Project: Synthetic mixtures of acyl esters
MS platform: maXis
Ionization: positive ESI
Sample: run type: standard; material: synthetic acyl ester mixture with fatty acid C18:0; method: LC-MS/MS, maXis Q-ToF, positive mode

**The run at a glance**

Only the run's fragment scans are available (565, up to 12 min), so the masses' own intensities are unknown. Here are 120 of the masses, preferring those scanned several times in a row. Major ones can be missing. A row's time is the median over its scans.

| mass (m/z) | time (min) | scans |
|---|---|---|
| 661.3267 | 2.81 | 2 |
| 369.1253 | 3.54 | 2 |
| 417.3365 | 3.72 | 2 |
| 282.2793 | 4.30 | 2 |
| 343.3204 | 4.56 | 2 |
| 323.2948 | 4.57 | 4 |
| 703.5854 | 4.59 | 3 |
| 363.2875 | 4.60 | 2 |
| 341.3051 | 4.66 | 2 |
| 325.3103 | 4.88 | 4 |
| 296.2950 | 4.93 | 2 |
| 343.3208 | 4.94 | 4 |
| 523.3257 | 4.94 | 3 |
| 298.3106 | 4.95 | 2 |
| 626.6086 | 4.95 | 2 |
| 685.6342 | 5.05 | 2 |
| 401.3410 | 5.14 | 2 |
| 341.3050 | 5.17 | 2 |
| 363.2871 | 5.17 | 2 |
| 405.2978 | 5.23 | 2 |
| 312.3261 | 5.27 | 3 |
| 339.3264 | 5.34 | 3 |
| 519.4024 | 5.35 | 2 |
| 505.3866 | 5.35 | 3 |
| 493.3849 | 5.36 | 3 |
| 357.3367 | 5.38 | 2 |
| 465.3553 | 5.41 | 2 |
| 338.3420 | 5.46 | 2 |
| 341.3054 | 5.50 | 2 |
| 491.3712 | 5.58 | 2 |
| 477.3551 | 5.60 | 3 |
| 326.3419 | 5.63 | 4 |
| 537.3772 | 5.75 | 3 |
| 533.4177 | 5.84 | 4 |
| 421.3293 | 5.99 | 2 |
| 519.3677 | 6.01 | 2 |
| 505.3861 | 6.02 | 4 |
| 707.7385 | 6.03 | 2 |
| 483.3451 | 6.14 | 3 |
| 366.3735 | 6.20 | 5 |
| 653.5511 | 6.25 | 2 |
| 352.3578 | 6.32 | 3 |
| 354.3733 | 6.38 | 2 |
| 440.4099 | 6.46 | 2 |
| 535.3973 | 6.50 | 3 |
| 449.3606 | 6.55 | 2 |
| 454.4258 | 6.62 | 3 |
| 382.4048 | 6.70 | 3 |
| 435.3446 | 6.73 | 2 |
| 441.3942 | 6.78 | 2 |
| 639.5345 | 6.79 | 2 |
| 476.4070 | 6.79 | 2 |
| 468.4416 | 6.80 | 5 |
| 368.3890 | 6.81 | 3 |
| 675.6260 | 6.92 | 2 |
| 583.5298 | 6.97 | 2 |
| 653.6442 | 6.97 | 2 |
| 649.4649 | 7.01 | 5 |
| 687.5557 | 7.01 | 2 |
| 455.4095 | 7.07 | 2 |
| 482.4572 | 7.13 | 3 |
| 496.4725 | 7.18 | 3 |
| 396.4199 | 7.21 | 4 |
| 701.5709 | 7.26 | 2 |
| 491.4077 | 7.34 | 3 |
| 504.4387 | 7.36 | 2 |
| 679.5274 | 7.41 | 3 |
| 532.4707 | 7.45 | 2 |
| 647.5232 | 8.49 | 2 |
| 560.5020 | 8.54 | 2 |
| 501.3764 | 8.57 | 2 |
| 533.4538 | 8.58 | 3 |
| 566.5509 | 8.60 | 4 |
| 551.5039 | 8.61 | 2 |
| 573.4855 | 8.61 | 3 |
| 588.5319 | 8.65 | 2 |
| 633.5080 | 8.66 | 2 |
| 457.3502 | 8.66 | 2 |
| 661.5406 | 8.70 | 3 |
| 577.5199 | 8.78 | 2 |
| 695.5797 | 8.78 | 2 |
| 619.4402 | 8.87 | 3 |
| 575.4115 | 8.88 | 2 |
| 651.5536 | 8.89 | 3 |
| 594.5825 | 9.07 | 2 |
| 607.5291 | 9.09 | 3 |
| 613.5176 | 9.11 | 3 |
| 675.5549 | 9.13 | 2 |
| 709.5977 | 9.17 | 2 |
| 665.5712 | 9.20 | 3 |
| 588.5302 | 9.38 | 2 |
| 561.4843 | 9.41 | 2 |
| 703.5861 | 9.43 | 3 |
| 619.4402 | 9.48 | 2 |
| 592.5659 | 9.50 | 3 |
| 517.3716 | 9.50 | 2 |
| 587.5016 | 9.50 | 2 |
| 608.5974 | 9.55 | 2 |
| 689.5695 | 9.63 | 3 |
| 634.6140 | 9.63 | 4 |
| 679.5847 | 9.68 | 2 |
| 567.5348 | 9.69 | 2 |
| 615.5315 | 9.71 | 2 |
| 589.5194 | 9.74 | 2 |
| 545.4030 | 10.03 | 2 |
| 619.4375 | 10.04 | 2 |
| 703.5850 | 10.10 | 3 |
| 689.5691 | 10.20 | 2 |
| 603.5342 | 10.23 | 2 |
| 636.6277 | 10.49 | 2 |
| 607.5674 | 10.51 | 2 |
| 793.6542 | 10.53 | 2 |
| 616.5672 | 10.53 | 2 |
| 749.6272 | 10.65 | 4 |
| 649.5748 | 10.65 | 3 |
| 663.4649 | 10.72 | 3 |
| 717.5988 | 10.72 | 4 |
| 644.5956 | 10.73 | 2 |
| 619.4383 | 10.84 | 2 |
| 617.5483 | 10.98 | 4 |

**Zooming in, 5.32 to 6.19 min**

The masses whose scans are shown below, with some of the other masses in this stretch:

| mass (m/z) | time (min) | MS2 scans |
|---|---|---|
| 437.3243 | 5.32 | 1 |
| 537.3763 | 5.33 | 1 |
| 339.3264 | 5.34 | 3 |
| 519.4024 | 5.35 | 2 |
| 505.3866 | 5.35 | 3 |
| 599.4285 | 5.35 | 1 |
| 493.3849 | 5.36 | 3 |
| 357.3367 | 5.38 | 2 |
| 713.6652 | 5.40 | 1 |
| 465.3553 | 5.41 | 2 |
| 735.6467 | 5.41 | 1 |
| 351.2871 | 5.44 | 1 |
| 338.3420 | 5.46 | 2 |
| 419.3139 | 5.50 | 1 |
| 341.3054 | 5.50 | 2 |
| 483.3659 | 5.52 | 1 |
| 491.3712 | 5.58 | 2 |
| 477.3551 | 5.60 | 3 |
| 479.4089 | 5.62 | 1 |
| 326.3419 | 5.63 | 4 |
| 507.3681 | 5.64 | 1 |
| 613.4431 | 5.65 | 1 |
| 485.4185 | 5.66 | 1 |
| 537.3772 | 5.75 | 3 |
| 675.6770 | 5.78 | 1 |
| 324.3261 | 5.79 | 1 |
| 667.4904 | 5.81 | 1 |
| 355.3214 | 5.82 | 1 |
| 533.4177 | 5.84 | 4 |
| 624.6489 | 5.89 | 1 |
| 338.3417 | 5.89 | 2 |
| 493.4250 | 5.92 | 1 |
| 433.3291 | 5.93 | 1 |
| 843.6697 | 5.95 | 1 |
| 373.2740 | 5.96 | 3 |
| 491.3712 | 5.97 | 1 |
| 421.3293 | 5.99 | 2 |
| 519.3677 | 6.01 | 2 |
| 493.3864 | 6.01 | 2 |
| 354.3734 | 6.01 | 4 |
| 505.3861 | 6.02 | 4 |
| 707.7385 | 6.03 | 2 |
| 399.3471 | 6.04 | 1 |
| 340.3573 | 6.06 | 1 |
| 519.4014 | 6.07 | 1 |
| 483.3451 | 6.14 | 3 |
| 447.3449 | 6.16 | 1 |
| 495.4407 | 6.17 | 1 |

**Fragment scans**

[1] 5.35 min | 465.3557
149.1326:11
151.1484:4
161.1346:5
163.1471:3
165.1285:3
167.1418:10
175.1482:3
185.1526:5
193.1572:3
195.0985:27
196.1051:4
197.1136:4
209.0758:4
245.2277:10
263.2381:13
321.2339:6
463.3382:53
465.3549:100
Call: Best ion formula, uncertain: C28H49O5+. This scan alone may not settle the call.

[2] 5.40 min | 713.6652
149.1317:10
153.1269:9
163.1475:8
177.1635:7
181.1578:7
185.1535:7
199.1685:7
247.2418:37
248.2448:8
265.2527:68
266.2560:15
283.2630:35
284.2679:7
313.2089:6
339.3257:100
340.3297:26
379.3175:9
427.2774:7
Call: Best ion formula, uncertain: C44H89O6+. Confidence 0.81.
Assigned peaks:
  m/z 149.1317 C11H17+
  m/z 153.1269 C10H17O+
  m/z 163.1475 C12H19+
  m/z 177.1635 C13H21+
  m/z 181.1578 C12H21O+
  m/z 185.1535 C11H21O2+
  m/z 199.1685 C12H23O2+
  m/z 247.2418 C18H31+
  m/z 265.2527 C18H33O+
  m/z 283.2630 C18H35O2+
  m/z 339.3257 C22H43O2+

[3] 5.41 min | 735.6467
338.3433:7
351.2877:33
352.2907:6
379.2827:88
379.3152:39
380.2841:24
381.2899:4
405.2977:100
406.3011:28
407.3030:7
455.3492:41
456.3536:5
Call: Best ion formula, uncertain: C44H88NaO6+. Another ion of the same compound would help confirm this. Some main peaks are unassigned, so the spectrum may be mixed.

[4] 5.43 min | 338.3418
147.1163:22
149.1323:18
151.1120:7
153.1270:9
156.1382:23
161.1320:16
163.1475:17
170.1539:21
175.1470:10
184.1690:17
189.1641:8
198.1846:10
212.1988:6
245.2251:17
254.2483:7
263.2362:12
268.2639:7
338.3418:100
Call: Likely the lipid FA 22:1 amide (C22H43NO, [M+H]+). Confidence 0.81.
Assigned peaks:
  m/z 147.1163 C11H15+
  m/z 149.1323 C11H17+
  m/z 151.1120 C10H15O+
  m/z 153.1270 C10H17O+
  m/z 156.1382 C9H18NO+
  m/z 161.1320 C12H17+
  m/z 163.1475 C12H19+
  m/z 170.1539 C10H20NO+
  m/z 175.1470 C13H19+
  m/z 184.1690 C11H22NO+
  m/z 198.1846 C12H24NO+
  m/z 254.2483 C16H32NO+ (C6H12 lost)
  m/z 268.2639 C17H34NO+ (C5H10 lost)
  m/z 338.3418 precursor

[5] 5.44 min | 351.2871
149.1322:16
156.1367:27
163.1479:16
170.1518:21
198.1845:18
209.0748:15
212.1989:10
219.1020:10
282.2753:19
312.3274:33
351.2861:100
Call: Composition C20H40NaO3+; not identified further. Another ion of the same compound would help confirm this.

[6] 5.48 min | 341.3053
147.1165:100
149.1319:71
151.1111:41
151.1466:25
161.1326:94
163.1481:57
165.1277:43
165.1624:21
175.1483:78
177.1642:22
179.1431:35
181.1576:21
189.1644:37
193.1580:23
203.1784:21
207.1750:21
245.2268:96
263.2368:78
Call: C21H41O3+; most likely C21H40O3 as [M+H]+. No structure assigned. Confidence 1.00.
Assigned peaks:
  m/z 147.1165 C11H15+
  m/z 149.1319 C11H17+
  m/z 151.1111 C10H15O+
  m/z 161.1326 C12H17+
  m/z 163.1481 C12H19+
  m/z 165.1277 C11H17O+
  m/z 175.1483 C13H19+
  m/z 177.1642 C13H21+
  m/z 179.1431 C12H19O+
  m/z 181.1576 C12H21O+
  m/z 245.2268 C18H29+
  m/z 263.2368 C18H31O+

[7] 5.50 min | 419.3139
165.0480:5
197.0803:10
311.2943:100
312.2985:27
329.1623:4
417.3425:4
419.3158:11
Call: C24H44NaO4+; most likely C24H44O4 as [M+Na]+. No structure assigned. This scan alone may not settle the call. Confidence 0.70.
Assigned peaks:
  m/z 311.2943 C20H39O2+
  m/z 419.3158 precursor
Possible structures for C24H44O4 [M+Na]+ (probability):
  3-[(Z)-dodec-5-enoyl]oxydodecanoic acid, CCCCCCC=CCCCC(=O)OC(CCCCCCCCC)CC(=O)O: 18%
  3-decanoyloxytetradec-7-enoic acid, CCCCCCC=CCCCC(CC(=O)O)OC(=O)CCCCCCCCC: 8%
  12-hexanoyloxyoctadec-9-enoic acid, CCCCCCC(CC=CCCCCCCCC(=O)O)OC(=O)CCCCC: 3%
  none of these: 71%

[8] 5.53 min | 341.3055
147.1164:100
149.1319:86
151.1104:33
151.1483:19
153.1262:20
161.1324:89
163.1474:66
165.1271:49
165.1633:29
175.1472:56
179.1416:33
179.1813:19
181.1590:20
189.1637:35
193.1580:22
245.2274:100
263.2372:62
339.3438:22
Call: C21H41O3+; most likely C21H40O3 as [M+H]+. No structure assigned. Confidence 0.99.
Assigned peaks:
  m/z 147.1164 C11H15+
  m/z 149.1319 C11H17+
  m/z 151.1483 C11H19+
  m/z 161.1324 C12H17+
  m/z 163.1474 C12H19+
  m/z 165.1271 C11H17O+
  m/z 165.1633 C12H21+
  m/z 175.1472 C13H19+
  m/z 181.1590 C12H21O+
  m/z 245.2274 C18H29+
  m/z 263.2372 C18H31O+

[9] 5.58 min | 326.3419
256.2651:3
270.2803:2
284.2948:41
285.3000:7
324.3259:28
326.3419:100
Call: C21H44NO+; most likely C21H43NO as [M+H]+. No structure assigned. Confidence 0.94.
Assigned peaks:
  m/z 284.2948 C18H38NO+ (C3H6 lost)
  m/z 326.3419 precursor
Possible structures for C21H43NO [M+H]+ (probability):
  N-propan-2-yloctadecanamide, CCCCCCCCCCCCCCCCCC(=O)NC(C)C: 33%
  16-methyl-N-propan-2-ylheptadecanamide, CC(C)CCCCCCCCCCCCCCC(=O)NC(C)C: 3%
  none of these: 64%

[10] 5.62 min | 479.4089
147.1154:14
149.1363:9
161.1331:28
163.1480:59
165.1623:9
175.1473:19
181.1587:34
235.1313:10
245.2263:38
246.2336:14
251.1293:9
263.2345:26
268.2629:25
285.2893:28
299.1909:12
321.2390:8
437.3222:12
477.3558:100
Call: Composition C30H55O4+; not identified further.

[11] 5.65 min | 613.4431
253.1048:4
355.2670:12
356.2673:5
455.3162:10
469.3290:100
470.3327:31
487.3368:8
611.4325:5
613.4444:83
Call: Best ion formula, uncertain: C36H62NaO6+. Confidence 0.81.
Assigned peaks:
  m/z 253.1048 C11H18NaO5+
  m/z 469.3290 C28H46NaO4+
  m/z 487.3368 C28H48NaO5+
  m/z 613.4444 precursor

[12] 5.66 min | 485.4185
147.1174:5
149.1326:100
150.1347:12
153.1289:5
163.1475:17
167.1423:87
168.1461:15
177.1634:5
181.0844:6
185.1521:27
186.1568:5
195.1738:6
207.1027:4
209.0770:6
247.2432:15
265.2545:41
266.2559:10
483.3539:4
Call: By mass alone: 163.1475 C12H19+, 149.1326 C11H17+, 147.1174 C11H15+.

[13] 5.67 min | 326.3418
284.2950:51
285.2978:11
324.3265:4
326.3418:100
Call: C21H44NO+; most likely C21H43NO as [M+H]+. No structure assigned. Confidence 0.97.
Assigned peaks:
  m/z 284.2950 C18H38NO+ (C3H6 lost)
  m/z 326.3418 precursor
Possible structures for C21H43NO [M+H]+ (probability):
  N-propan-2-yloctadecanamide, CCCCCCCCCCCCCCCCCC(=O)NC(C)C: 33%
  16-methyl-N-propan-2-ylheptadecanamide, CC(C)CCCCCCCCCCCCCCC(=O)NC(C)C: 3%
  none of these: 64%

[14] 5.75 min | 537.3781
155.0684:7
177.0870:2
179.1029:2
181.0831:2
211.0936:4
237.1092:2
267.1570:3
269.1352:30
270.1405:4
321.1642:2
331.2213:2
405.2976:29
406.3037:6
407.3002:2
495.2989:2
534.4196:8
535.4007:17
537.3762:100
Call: C29H54NaO7+; most likely C29H54O7 as [M+Na]+. No structure assigned. Confidence 0.93.
Assigned peaks:
  m/z 155.0684 C6H12NaO3+
  m/z 181.0831 C8H14NaO3+
  m/z 211.0936 C9H16NaO4+
  m/z 237.1092 C11H18NaO4+
  m/z 267.1570 C13H24NaO4+
  m/z 269.1352 C12H22NaO5+
  m/z 405.2976 C23H42NaO4+
  m/z 537.3762 precursor

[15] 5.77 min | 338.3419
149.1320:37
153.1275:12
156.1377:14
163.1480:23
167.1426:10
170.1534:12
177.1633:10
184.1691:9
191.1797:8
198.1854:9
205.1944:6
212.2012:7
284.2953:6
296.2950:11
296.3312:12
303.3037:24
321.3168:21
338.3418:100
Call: Composition C22H44NO+; not identified further. Confidence 1.00.
Assigned peaks:
  m/z 149.1320 C11H17+
  m/z 153.1275 C10H17O+
  m/z 156.1377 C9H18NO+
  m/z 163.1480 C12H19+
  m/z 167.1426 C11H19O+
  m/z 170.1534 C10H20NO+
  m/z 177.1633 C13H21+
  m/z 184.1691 C11H22NO+
  m/z 198.1854 C12H24NO+
  m/z 212.2012 C13H26NO+
  m/z 284.2953 C18H38NO+ (C4H6 lost)
  m/z 296.2950 C19H38NO+ (C3H6 lost)
  m/z 296.3312 C20H42N+ (C2H2O lost)
  m/z 303.3037 C22H39+ (H2O + NH3 lost)
  m/z 338.3418 precursor

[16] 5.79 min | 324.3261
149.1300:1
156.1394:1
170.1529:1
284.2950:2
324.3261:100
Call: Composition C21H42NO+; not identified further. Confidence 0.95.
Assigned peaks:
  m/z 170.1529 C10H20NO+
  m/z 284.2950 C18H38NO+ (C3H4 lost)
  m/z 324.3261 precursor
Possible structures for C21H41NO [M+H]+ (probability):
  1-piperidin-1-ylhexadecan-1-one, CCCCCCCCCCCCCCCC(=O)N1CCCCC1: 10%
  N-prop-2-enyloctadecanamide, C=CCNC(=O)CCCCCCCCCCCCCCCCC: 5%
  N-propyloctadec-9-enamide, CCCCCCCCC=CCCCCCCCC(=O)NCCC: 4%
  none of these: 81%

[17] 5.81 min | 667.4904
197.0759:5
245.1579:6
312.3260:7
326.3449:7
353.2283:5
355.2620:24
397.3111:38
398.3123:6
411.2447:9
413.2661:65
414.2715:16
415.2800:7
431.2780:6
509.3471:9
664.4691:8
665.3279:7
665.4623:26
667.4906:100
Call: Best ion formula, uncertain: C40H68NaO6+. Confidence 0.67.
Assigned peaks:
  m/z 353.2283 C18H34NaO5+
  m/z 397.3111 C27H41O2+
  m/z 413.2661 C24H38NaO4+
  m/z 415.2800 C24H40NaO4+
  m/z 667.4906 precursor

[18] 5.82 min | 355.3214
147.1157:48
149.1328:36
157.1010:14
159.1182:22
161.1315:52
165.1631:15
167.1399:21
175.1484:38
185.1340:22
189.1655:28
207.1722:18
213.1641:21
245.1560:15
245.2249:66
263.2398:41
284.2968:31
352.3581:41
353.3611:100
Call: By mass alone: 165.1631 C12H21+, 149.1328 C11H17+.

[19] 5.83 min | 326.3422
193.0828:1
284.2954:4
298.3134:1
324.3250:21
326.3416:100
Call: Composition C21H44NO+; not identified further.

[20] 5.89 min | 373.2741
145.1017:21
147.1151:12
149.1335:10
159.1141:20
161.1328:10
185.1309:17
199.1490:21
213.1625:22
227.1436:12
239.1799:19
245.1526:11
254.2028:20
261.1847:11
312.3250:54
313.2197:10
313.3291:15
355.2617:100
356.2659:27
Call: Composition C24H37O3+; not identified further. Confidence 1.00.
Assigned peaks:
  m/z 145.1017 C11H13+
  m/z 161.1328 C12H17+
  m/z 227.1436 C16H19O+
  m/z 239.1799 C18H23+
  m/z 245.1526 C16H21O2+
  m/z 254.2028 C19H26+•
  m/z 261.1847 C17H25O2+
  m/z 355.2617 C24H35O2+ (H2O lost)

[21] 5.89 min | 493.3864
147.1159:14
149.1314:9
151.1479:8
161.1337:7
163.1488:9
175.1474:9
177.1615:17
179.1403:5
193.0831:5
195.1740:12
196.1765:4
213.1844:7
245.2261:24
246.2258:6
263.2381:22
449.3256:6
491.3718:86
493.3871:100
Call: By mass alone: 163.1488 C12H19+, 151.1479 C11H19+.

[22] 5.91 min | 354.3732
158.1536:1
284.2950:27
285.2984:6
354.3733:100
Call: Composition C23H48NO+; not identified further. Confidence 1.00.
Assigned peaks:
  m/z 158.1536 C9H20NO+
  m/z 284.2950 C18H38NO+ (C5H10 lost)
  m/z 354.3733 precursor

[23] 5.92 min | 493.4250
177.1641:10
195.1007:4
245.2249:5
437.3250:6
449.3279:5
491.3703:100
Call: Composition C31H57O4+; not identified further. This scan alone may not settle the call. Some main peaks are unassigned, so the spectrum may be mixed.

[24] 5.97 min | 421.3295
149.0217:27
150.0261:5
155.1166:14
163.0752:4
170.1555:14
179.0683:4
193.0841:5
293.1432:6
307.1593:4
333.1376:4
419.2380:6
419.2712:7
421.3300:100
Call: Composition C24H46NaO4+; not identified further. Another ion of the same compound would help confirm this.

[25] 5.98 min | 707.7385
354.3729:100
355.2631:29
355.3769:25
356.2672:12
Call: Tentatively amylamine-C18:0, CCCCCCCCCCCCCCCCCC(=O)NCCCCC or a related isomer (C23H47NO, [2M+H]+). Another ion of the same compound would help confirm this. Confidence 0.52.
Assigned peaks:
  m/z 354.3729 C23H48NO+

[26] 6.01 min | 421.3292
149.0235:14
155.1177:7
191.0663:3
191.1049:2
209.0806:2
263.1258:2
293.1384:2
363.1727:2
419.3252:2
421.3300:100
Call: Composition C24H46NaO4+; not identified further. Another ion of the same compound would help confirm this.

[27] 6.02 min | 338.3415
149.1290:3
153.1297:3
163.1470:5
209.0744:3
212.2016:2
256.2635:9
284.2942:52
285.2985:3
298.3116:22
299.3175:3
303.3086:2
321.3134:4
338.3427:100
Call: Composition C22H44NO+; not identified further. Confidence 0.94.
Assigned peaks:
  m/z 212.2016 C13H26NO+
  m/z 256.2635 C16H34NO+ (C6H10 lost)
  m/z 284.2942 C18H38NO+ (C4H6 lost)
  m/z 298.3116 C19H40NO+ (C3H4 lost)
  m/z 321.3134 C22H41O+ (NH3 lost)
  m/z 338.3427 precursor

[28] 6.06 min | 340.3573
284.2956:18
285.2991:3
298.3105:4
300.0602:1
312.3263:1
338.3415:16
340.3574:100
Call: C22H46NO+; most likely C22H45NO as [M+H]+. No structure assigned. Confidence 0.96.
Assigned peaks:
  m/z 284.2956 C18H38NO+ (C4H8 lost)
  m/z 298.3105 C19H40NO+ (C3H6 lost)
  m/z 312.3263 C20H42NO+ (C2H4 lost)
  m/z 340.3574 precursor

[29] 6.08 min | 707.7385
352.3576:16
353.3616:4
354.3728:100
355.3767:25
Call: [2M+H]+ of C23H47NO; probably amylamine-C18:0, CCCCCCCCCCCCCCCCCC(=O)NCCCCC or a near isomer. Another ion of the same compound would help confirm this. Confidence 0.70.
Assigned peaks:
  m/z 352.3576 C23H46NO+
  m/z 354.3728 C23H48NO+

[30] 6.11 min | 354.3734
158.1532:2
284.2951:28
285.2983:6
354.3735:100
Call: Appears at about the same time as scan 29, and the two masses fit one molecule, C23H47NO, as [2M+H]+ there and [M+H]+ here. [M+H]+ of C23H47NO; probably amylamine-C18:0, CCCCCCCCCCCCCCCCCC(=O)NCCCCC or a near isomer. Confidence 0.81. Likely class: Fatty Acyls.
Assigned peaks:
  m/z 158.1532 C9H20NO+
  m/z 284.2951 C18H38NO+ (C5H10 lost)
  m/z 354.3735 precursor
Possible structures for C23H47NO [M+H]+ (probability):
  amylamine-C18:0, CCCCCCCCCCCCCCCCCC(=O)NCCCCC: 47%
  N-(3-methylbutyl)octadecanamide, CCCCCCCCCCCCCCCCCC(=O)NCCC(C)C: 8%
  N-pentan-3-yloctadecanamide, CCCCCCCCCCCCCCCCCC(=O)NC(CC)CC: 3%
  none of these: 42%

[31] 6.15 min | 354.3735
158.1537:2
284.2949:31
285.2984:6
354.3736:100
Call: Elutes with scan 29, and the two masses fit one molecule, C23H47NO, as [2M+H]+ there and [M+H]+ here. So this ion is probably C23H48NO+.
Assigned peaks:
  m/z 158.1537 C9H20NO+
  m/z 284.2949 C18H38NO+ (C5H10 lost)
  m/z 354.3736 precursor

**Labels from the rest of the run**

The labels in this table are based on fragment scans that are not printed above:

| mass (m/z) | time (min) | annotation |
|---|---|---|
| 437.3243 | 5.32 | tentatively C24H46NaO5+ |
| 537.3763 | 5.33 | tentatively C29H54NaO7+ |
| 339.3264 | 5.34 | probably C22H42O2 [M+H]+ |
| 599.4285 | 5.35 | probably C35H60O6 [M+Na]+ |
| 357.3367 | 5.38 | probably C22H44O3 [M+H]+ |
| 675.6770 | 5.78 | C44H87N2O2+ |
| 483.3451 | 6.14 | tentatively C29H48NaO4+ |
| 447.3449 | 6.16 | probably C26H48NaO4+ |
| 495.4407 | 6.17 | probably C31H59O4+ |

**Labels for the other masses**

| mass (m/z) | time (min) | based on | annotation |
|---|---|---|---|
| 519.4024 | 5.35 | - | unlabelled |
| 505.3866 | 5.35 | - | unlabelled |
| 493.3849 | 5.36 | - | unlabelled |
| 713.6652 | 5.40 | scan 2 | tentatively C44H89O6+ |
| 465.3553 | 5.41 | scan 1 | tentatively C28H49O5+ |
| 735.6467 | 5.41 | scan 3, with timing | probably [2M+Na]+ of the molecule that gives 357.3367 (C22H44O3) |
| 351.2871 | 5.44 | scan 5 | probably C20H40NaO3+ |
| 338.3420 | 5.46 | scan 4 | likely FA 22:1 amide, C22H43NO [M+H]+, usually a lab contaminant |
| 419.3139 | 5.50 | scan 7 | probably C24H44O4 [M+Na]+ |
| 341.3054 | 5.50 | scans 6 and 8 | probably C21H40O3 [M+H]+ |
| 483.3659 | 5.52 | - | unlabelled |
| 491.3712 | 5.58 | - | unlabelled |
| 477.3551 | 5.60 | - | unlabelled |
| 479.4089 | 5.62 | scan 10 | probably C30H55O4+ |
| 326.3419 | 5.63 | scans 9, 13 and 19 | probably C21H43NO [M+H]+ |
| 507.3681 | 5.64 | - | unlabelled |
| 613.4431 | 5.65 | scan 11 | tentatively C36H62NaO6+ |
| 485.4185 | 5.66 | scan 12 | unlabelled |
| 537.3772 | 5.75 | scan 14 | probably C29H54O7 [M+Na]+ |
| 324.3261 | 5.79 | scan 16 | C21H42NO+ |
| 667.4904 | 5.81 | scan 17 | tentatively C40H68NaO6+ |
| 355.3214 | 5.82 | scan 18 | unlabelled |
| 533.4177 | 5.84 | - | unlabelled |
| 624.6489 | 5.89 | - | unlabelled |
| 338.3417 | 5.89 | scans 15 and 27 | C22H44NO+ |
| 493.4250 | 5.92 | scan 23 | probably C31H57O4+ (the spectrum may be mixed) |
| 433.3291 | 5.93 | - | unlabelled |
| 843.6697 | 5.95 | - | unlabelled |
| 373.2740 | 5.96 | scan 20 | C24H37O3+ |
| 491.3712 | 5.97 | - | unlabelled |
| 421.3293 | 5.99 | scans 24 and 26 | probably C24H46NaO4+ |
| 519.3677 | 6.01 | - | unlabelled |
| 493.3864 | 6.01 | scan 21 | unlabelled |
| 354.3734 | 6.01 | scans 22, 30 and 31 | likely amylamine-C18:0 or an isomer, C23H47NO [M+H]+ |
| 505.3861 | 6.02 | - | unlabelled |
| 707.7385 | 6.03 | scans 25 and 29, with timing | probably [2M+H]+ of the molecule that gives 354.3734 (likely amylamine-C18:0 or an isomer) |
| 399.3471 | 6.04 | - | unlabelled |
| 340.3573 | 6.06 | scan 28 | probably C22H45NO [M+H]+ |
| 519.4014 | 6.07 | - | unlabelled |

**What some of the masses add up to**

- At 5.38 min, 2 masses probably come from one molecule, C22H44O3: 357.3367 [M+H]+ and 735.6467 [2M+Na]+.
- At 6.01 min, 2 masses probably come from one molecule, likely amylamine-C18:0 or an isomer (C23H47NO): 354.3734 [M+H]+ and 707.7385 [2M+H]+.